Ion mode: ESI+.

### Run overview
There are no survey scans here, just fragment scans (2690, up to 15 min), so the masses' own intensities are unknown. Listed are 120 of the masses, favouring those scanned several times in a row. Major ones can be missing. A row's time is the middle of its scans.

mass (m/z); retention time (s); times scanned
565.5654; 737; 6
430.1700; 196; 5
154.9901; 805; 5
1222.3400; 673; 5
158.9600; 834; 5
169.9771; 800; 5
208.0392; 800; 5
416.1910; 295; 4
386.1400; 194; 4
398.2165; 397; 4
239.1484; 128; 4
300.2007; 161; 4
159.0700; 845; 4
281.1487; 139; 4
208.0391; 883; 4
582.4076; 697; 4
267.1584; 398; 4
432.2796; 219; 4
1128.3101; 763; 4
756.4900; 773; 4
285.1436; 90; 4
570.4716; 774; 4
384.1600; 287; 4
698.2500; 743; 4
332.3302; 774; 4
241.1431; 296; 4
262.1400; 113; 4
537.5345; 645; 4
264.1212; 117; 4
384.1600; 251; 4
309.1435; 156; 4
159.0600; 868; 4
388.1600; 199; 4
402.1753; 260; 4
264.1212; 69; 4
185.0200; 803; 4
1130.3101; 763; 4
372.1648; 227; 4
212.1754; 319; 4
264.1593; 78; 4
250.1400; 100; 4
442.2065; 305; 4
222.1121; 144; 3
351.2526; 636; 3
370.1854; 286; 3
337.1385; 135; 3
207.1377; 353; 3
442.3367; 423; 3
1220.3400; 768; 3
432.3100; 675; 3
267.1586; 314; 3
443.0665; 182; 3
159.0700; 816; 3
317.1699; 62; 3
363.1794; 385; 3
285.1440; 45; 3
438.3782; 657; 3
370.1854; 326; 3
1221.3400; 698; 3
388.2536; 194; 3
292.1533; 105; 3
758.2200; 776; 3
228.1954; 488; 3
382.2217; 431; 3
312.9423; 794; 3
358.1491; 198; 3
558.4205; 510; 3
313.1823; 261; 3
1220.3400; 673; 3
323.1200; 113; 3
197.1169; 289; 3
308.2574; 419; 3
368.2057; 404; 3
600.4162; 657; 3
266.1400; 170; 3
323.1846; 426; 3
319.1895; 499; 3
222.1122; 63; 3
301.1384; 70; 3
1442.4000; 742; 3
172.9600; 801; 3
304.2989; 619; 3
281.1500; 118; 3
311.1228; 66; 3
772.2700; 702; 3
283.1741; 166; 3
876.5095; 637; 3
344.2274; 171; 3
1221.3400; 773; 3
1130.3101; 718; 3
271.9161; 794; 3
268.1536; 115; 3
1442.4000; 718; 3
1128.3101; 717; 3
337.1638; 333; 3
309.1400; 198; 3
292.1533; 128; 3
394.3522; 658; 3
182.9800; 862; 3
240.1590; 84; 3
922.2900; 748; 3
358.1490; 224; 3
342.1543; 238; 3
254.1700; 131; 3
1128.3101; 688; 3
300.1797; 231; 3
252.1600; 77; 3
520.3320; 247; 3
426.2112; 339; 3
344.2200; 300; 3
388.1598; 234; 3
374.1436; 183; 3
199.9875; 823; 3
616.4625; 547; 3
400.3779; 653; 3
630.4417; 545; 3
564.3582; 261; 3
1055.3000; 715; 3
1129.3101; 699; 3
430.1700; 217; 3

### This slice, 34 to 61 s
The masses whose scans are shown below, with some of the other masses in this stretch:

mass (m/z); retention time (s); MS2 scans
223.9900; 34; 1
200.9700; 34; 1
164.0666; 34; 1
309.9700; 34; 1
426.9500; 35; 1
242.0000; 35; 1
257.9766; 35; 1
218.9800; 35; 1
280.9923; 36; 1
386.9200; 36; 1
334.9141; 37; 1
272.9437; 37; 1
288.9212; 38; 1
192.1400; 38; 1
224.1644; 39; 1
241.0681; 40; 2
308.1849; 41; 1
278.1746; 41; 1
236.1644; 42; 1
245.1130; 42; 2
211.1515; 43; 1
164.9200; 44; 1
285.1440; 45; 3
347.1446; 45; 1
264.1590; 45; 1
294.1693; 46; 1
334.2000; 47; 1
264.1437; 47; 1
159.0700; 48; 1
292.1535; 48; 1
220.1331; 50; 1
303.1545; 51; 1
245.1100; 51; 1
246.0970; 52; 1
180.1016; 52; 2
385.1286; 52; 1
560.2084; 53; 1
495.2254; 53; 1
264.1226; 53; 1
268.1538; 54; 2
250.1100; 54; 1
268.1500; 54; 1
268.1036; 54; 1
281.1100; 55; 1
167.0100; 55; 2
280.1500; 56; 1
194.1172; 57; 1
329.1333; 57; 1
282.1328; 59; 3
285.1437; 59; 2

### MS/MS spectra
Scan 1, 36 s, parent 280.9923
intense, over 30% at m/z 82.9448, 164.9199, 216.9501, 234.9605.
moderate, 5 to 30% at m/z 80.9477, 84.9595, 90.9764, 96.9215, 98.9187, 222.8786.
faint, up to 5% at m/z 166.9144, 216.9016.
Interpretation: Likely inorganic or metal-containing ion.

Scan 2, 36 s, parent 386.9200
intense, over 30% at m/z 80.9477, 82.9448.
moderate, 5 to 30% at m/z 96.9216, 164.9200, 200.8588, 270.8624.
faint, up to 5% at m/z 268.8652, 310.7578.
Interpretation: Likely inorganic or metal-containing ion.

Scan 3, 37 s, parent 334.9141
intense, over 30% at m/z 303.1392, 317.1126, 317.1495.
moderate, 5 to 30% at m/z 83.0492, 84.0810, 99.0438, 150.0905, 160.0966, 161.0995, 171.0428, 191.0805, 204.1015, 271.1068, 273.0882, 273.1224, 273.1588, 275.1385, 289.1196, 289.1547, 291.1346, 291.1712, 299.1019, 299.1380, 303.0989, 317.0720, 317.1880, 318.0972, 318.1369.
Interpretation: Small ions: 99.0438 C5H7O2+, 84.0810 C5H10N+, 83.0492 C5H7O+. Formula: undetermined. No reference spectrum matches.

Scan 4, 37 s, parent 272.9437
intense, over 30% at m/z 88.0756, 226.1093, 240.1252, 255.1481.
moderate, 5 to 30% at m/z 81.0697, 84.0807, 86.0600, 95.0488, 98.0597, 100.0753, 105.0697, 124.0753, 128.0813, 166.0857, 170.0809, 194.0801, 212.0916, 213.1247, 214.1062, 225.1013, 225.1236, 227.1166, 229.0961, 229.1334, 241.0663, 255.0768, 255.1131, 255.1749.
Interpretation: Likely inorganic or metal-containing ion. A better scan would help confirm this.

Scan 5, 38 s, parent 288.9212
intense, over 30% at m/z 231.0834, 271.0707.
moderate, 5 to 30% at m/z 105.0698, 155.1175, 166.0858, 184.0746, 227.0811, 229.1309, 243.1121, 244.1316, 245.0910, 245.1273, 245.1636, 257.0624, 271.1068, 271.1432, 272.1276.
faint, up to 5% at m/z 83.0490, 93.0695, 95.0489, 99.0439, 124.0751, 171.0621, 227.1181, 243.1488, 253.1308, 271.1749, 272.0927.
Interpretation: Likely inorganic or metal-containing ion. A better scan would help confirm this.

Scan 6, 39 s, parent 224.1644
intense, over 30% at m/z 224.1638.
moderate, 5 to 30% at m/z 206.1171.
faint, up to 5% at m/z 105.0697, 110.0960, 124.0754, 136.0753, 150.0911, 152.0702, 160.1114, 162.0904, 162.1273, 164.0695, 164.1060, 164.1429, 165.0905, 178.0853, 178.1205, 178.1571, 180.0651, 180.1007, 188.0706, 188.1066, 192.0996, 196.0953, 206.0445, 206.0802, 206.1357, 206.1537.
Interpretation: Best ion formula, uncertain: C13H22NO2+. A better scan would help confirm this.

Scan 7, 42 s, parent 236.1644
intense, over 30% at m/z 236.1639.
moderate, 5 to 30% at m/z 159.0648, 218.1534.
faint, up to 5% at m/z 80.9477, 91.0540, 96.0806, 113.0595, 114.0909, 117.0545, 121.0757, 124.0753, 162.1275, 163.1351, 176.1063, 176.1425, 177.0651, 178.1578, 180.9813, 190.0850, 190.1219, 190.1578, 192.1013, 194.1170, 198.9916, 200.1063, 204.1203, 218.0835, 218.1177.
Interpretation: Best ion formula, uncertain: C14H22NO2+. A better scan would help confirm this.

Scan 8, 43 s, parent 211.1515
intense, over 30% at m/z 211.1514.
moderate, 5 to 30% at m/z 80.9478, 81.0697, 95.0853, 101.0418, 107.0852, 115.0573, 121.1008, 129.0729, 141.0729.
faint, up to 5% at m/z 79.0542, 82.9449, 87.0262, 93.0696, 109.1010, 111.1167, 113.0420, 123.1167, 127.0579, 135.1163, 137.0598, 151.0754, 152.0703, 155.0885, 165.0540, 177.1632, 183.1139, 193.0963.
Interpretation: C13H23S+; most likely C13H22S as [M+H]+. No structure assigned.
Annotated peaks: 79.0542 C6H7+; 81.0697 C6H9+; 87.0262 C4H7S+; 93.0696 C7H9+; 95.0853 C7H11+; 101.0418 C5H9S+; 107.0852 C8H11+; 109.1010 C8H13+; 111.1167 C8H15+; 113.0420 C6H9S+ (loss of C7H14); 115.0573 C6H11S+ (loss of C7H12); 123.1167 C9H15+ (loss of C4H8S); 127.0579 C7H11S+ (loss of C6H12); 129.0729 C7H13S+ (loss of C6H10); 135.1163 C10H15+ (loss of C3H8S); 141.0729 C8H13S+ (loss of C5H10); 155.0885 C9H15S+ (loss of C4H8); 177.1632 C13H21+ (loss of H2S); 211.1514 C13H23S+ (precursor)

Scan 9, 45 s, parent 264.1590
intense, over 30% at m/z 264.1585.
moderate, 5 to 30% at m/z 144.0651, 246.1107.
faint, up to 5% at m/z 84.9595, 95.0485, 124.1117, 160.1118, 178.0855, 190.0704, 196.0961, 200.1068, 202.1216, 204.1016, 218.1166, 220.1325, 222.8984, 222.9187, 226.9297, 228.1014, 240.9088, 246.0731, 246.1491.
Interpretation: The ion is C15H22NO3+.
Annotated peaks: 95.0485 C6H7O+; 124.1117 C8H14N+; 144.0651 C6H10NO3+; 160.1118 C11H14N+; 178.0855 C10H12NO2+ (loss of C5H10O); 196.0961 C10H14NO3+ (loss of C5H8); 200.1068 C13H14NO+; 202.1216 C13H16NO+ (loss of C2H6O2); 204.1016 C12H14NO2+ (loss of C3H8O); 218.1166 C13H16NO2+ (loss of C2H6O); 220.1325 C13H18NO2+ (loss of C2H4O); 246.1491 C15H20NO2+ (loss of H2O); 264.1585 C15H22NO3+ (precursor)

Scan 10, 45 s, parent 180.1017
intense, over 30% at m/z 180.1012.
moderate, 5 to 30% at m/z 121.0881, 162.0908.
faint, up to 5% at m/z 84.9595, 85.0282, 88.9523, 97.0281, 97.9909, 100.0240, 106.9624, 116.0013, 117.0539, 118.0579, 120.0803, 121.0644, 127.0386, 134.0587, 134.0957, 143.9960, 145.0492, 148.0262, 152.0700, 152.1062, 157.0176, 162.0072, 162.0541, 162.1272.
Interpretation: Precursor loses H2O to 162.0908, C2H4 to 152.0700, CH2O2 to 134.0957, C2H4O2 to 120.0803. Tentative formulas, best first: C10H14NO2+ 0.91. If right, neutral C10H13NO2, [M+H]+. Assuming C10H14NO2+: assigned product ions: 162.0908 C10H12NO+, 152.1062 C9H14NO+, 152.0700 C8H10NO2+, 134.0957 C9H12N+, 121.0644 C8H9O+, 120.0803 C8H10N+, 85.0282 C4H5O2+. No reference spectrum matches.

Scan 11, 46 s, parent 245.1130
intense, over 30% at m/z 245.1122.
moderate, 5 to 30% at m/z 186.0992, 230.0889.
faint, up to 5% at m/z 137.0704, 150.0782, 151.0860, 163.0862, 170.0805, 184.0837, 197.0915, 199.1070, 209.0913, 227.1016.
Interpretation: The ion is C10H17N2O5+.
Annotated peaks: 137.0704 C7H9N2O+; 151.0860 C8H11N2O+ (loss of C2H6O4); 197.0915 C9H13N2O3+ (loss of CH4O2); 199.1070 C9H15N2O3+ (loss of CH2O2); 209.0913 C10H13N2O3+ (loss of 2 H2O); 227.1016 C10H15N2O4+ (loss of H2O); 230.0889 C9H14N2O5+•; 245.1122 C10H17N2O5+ (precursor)

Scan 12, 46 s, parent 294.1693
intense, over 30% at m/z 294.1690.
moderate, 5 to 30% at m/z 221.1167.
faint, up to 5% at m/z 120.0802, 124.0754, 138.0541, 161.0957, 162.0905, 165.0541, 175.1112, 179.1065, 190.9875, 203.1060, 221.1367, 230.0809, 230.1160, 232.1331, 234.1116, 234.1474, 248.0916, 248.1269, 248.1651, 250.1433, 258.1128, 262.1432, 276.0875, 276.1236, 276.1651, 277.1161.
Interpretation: The ion is C16H24NO4+.
Annotated peaks: 120.0802 C8H10N+; 124.0754 C7H10NO+; 138.0541 C7H8NO2+; 161.0957 C11H13O+; 162.0905 C10H12NO+; 165.0541 C9H9O3+; 175.1112 C12H15O+; 179.1065 C11H15O2+; 203.1060 C13H15O2+ (loss of C3H9NO2); 221.1167 C13H17O3+ (loss of C3H7NO); 232.1331 C14H18NO2+ (loss of C2H6O2); 234.1116 C13H16NO3+ (loss of C3H8O); 234.1474 C14H20NO2+ (loss of C2H4O2); 248.1269 C14H18NO3+ (loss of C2H6O); 250.1433 C14H20NO3+ (loss of C2H4O); 262.1432 C15H20NO3+ (loss of CH4O); 294.1690 C16H24NO4+ (precursor)

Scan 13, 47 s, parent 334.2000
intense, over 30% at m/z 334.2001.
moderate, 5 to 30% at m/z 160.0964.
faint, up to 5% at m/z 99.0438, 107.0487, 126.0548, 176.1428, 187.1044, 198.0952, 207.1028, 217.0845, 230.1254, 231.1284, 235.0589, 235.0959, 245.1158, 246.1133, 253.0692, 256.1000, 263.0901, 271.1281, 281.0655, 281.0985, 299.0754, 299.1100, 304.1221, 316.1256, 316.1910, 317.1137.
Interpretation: Best ion formula, uncertain: C19H28NO4+.
Annotated peaks: 107.0487 C7H7O+; 160.0964 C7H14NO3+; 176.1428 C12H18N+; 235.0959 C13H15O4+ (loss of C6H13N); 245.1158 C15H17O3+ (loss of C4H11NO); 316.1910 C19H26NO3+ (loss of H2O); 334.2001 C19H28NO4+ (precursor)

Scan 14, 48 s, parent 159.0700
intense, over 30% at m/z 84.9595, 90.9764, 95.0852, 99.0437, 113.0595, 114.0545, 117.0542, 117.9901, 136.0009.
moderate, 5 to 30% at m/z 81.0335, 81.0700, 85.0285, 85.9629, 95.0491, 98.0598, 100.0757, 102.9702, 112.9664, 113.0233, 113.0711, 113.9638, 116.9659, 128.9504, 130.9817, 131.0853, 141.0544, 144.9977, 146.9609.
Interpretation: Small ions: 100.0757 C5H10NO+, 98.0598 C5H8NO+, 95.0852 C7H11+, 81.0700 C6H9+. Formula: undetermined. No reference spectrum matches.

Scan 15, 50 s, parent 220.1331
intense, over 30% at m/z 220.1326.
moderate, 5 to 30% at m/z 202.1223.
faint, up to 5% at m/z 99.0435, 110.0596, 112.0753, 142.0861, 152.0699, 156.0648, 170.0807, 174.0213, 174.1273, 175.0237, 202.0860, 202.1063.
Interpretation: The ion is C13H18NO2+.
Annotated peaks: 99.0435 C5H7O2+; 110.0596 C6H8NO+; 112.0753 C6H10NO+; 142.0861 C7H12NO2+ (loss of C6H6); 152.0699 C8H10NO2+ (loss of C5H8); 174.1273 C12H16N+ (loss of CH2O2); 202.1223 C13H16NO+ (loss of H2O); 220.1326 C13H18NO2+ (precursor)

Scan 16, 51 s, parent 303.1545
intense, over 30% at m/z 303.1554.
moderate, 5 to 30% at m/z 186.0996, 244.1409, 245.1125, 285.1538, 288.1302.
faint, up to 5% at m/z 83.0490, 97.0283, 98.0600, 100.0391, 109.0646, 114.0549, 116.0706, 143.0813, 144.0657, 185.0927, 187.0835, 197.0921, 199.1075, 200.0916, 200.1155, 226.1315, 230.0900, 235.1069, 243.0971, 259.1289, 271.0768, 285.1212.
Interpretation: Likely Palythinol, COC1=C(NC(C)CO)CC(O)(CO)CC1=NCC(=O)O or a close isomer (C13H22N2O6, [M+H]+). Class: Carboxylic acids and derivatives.
Ranked candidates for C13H22N2O6 [M+H]+: Palythinol, COC1=C(NC(C)CO)CC(O)(CO)CC1=NCC(=O)O 0.32; COC1=C(NCC(C)O)CC(O)(CO)CC1=NCC(=O)O 0.12; CN=C1CC(O)(CO)CC(NC(C(=O)O)C(C)O)=C1OC 0.10; other 0.46
Annotated peaks: 83.0490 C5H7O+; 97.0283 C5H5O2+; 98.0600 C5H8NO+; 100.0391 C4H6NO2+; 109.0646 C7H9O+; 114.0549 C5H8NO2+; 116.0706 C5H10NO2+; 143.0813 C6H11N2O2+; 144.0657 C6H10NO3+; 197.0921 C9H13N2O3+; 199.1075 C9H15N2O3+; 200.0916 C9H14NO4+; 230.0900 C9H14N2O5+•; 235.1069 C12H15N2O3+; 243.0971 C10H15N2O5+ (loss of C3H8O); 245.1125 C10H17N2O5+ (loss of C3H6O); 259.1289 C11H19N2O5+ (loss of C2H4O); 288.1302 C12H20N2O6+•; 303.1554 C13H23N2O6+ (precursor)

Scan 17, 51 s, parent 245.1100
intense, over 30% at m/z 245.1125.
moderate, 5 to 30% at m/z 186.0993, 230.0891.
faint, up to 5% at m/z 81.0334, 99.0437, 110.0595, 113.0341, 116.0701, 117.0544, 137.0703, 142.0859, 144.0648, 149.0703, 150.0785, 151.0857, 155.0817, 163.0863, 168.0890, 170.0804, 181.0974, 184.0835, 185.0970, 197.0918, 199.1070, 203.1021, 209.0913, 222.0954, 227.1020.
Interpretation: Tentatively palythine, COC1C(=N)CC(O)(CO)CC1=NCC(=O)O or a related isomer (C10H16N2O5, [M+H]+).
Ranked candidates for C10H16N2O5 [M+H]+: palythine, COC1C(=N)CC(O)(CO)CC1=NCC(=O)O 0.34; other 0.66
Annotated peaks: 81.0334 C5H5O+; 99.0437 C5H7O2+; 110.0595 C6H8NO+; 117.0544 C5H9O3+; 137.0703 C7H9N2O+; 142.0859 C7H12NO2+; 144.0648 C6H10NO3+; 151.0857 C8H11N2O+ (loss of C2H6O4); 163.0863 C9H11N2O+; 181.0974 C9H13N2O2+ (loss of CH2O2 + H2O); 197.0918 C9H13N2O3+ (loss of CH4O2); 199.1070 C9H15N2O3+ (loss of CH2O2); 203.1021 C8H15N2O4+ (loss of C2H2O); 209.0913 C10H13N2O3+ (loss of 2 H2O); 227.1020 C10H15N2O4+ (loss of H2O); 230.0891 C9H14N2O5+•; 245.1125 C10H17N2O5+ (precursor)

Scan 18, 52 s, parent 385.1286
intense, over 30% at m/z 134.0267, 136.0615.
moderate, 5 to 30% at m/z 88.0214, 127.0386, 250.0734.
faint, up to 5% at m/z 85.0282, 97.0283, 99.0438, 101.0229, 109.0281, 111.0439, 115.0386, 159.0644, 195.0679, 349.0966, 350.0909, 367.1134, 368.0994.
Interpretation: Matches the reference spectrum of S-adenosylhomocysteine. Formula C14H20N6O5S, ion [M+H]+, structure Nc1ncnc2c1ncn2C1OC(CSCCC(N)C(=O)O)C(O)C1O.
Annotated peaks: 88.0214 C3H6NS+; 97.0283 C5H5O2+; 99.0438 C5H7O2+; 134.0267 C4H8NO2S+ (piece *SCCC(N)C(=O)O); 136.0615 C5H6N5+ protonated adenine; 250.0734 C9H16NO5S+ (piece *C1OC(CSCCC(N)C(=O)O)C(O)C1O)

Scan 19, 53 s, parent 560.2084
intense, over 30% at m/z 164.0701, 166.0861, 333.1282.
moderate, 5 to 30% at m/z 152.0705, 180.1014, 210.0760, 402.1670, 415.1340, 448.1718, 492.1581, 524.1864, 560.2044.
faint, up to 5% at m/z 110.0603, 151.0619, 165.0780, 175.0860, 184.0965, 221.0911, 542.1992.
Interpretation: Small ions: 166.0861 C9H12NO2+, 152.0705 C8H10NO2+. Tentative formulas, best first: C23H34N3O13+ 0.11. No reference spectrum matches.

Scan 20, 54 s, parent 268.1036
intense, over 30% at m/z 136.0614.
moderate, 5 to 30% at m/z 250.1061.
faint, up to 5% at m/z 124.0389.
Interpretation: [M+H]+ of C10H13N5O4, probably Adenosine, Nc1ncnc2c1ncn2C1OC(CO)C(O)C1O.
Ranked candidates for C10H13N5O4 [M+H]+: Adenosine, Nc1ncnc2c1ncn2C1OC(CO)C(O)C1O 0.71; other 0.29
Annotated peaks: 124.0389 C6H6NO2+; 136.0614 C5H6N5+ protonated adenine

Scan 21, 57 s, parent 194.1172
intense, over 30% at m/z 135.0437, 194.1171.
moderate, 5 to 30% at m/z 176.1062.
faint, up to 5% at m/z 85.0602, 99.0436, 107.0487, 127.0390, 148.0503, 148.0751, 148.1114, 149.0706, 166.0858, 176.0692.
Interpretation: The ion is C11H16NO2+.
Annotated peaks: 107.0487 C7H7O+ (loss of C4H9NO); 135.0437 C8H7O2+ (loss of C3H9N); 148.0751 C9H10NO+ (loss of C2H6O); 166.0858 C9H12NO2+ (loss of C2H4); 176.1062 C11H14NO+ (loss of H2O); 194.1171 C11H16NO2+ (precursor)

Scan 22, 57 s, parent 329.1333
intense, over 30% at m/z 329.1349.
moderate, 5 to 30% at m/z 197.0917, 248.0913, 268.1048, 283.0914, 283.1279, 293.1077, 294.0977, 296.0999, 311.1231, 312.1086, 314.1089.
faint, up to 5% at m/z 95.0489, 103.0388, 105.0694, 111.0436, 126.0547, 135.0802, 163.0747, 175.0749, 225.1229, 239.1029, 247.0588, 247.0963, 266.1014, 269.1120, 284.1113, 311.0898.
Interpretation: Best ion formula, uncertain: C14H21N2O7+.
Ranked candidates for C14H20N2O7 [M+H]+: CC=C(NC1=C(OC)C(=NCC(=O)O)CC(O)(CO)C1)C(=O)O 0.13; other 0.87
Annotated peaks: 95.0489 C6H7O+; 103.0388 C4H7O3+; 105.0694 C8H9+; 111.0436 C6H7O2+; 126.0547 C6H8NO2+; 135.0802 C9H11O+; 163.0747 C10H11O2+; 175.0749 C11H11O2+; 197.0917 C9H13N2O3+; 225.1229 C11H17N2O3+; 239.1029 C11H15N2O4+ (loss of C3H6O3); 247.0588 C13H11O5+; 248.0913 C13H14NO4+; 266.1014 C13H16NO5+ (loss of CH5NO2); 268.1048 C12H16N2O5+•; 269.1120 C12H17N2O5+ (loss of C2H4O2); 283.0914 C12H15N2O6+ (loss of C2H6O); 283.1279 C13H19N2O5+ (loss of CH2O2); 284.1113 C13H18NO6+ (loss of CH3NO); 296.0999 C13H16N2O6+•; 311.1231 C14H19N2O6+ (loss of H2O); 329.1349 C14H21N2O7+ (precursor)

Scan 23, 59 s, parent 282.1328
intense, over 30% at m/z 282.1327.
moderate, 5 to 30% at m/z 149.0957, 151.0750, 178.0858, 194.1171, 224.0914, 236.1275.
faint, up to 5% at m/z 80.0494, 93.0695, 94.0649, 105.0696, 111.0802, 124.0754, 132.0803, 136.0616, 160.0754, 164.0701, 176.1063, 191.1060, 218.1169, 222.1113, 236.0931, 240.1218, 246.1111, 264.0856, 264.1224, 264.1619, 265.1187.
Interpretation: C14H20NO5+; most likely C14H19NO5 as [M+H]+. No structure assigned.
Ranked candidates for C14H19NO5 [M+H]+: CC(=O)C=CC=C(C)C1CNC(C(=O)O)C1CC(=O)O (in silico) 0.22; other 0.78
Annotated peaks: 80.0494 C5H6N+; 93.0695 C7H9+; 94.0649 C6H8N+; 105.0696 C8H9+; 111.0802 C7H11O+; 124.0754 C7H10NO+; 132.0803 C9H10N+; 149.0957 C10H13O+; 151.0750 C9H11O2+; 160.0754 C10H10NO+; 164.0701 C9H10NO2+; 176.1063 C11H14NO+; 178.0858 C10H12NO2+; 191.1060 C12H15O2+ (loss of C2H5NO3); 194.1171 C11H16NO2+ (loss of C3H4O3); 218.1169 C13H16NO2+ (loss of CH2O2 + H2O); 222.1113 C12H16NO3+ (loss of C2H4O2); 224.0914 C11H14NO4+ (loss of C3H6O); 236.1275 C13H18NO3+ (loss of CH2O2); 240.1218 C12H18NO4+ (loss of C2H2O); 246.1111 C14H16NO3+ (loss of 2 H2O); 264.1224 C14H18NO4+ (loss of H2O); 282.1327 C14H20NO5+ (precursor)

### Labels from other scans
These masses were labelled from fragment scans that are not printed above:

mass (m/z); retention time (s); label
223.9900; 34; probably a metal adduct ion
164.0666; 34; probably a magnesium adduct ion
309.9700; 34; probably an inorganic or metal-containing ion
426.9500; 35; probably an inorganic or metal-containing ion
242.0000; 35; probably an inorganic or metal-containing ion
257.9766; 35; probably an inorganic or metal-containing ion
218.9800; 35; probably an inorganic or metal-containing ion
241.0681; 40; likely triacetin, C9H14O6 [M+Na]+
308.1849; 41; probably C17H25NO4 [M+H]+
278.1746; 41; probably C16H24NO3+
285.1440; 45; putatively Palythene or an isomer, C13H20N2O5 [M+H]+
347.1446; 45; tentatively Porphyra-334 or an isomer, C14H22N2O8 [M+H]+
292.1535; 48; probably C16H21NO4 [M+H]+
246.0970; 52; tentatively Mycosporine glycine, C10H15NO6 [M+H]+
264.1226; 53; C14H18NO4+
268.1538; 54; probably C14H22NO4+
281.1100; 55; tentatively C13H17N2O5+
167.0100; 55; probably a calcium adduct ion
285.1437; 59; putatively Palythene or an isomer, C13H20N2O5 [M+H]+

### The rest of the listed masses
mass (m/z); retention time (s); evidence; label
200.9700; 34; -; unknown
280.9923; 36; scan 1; probably an inorganic or metal-containing ion
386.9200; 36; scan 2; probably an inorganic or metal-containing ion
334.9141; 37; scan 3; unknown
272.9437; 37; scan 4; probably an inorganic or metal-containing ion
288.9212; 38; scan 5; probably an inorganic or metal-containing ion
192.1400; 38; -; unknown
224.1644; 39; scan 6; tentatively C13H22NO2+
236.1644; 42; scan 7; tentatively C14H22NO2+
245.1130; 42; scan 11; C10H17N2O5+
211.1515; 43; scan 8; probably C13H22S [M+H]+
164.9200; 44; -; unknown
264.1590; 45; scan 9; C15H22NO3+
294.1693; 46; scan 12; C16H24NO4+
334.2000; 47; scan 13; tentatively C19H28NO4+
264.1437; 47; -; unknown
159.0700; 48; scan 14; unknown
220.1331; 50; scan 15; C13H18NO2+
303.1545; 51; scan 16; likely Palythinol or an isomer, C13H22N2O6 [M+H]+
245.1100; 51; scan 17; tentatively palythine or an isomer, C10H16N2O5 [M+H]+
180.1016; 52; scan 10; unknown
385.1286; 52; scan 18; putatively S-adenosylhomocysteine, C14H20N6O5S [M+H]+
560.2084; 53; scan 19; unknown
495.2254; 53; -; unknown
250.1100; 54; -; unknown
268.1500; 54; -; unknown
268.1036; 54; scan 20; likely Adenosine, C10H13N5O4 [M+H]+
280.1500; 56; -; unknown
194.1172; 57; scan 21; C11H16NO2+
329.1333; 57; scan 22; tentatively C14H21N2O7+
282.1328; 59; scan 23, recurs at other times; probably C14H19NO5 [M+H]+ (perhaps background, or a peak's tail)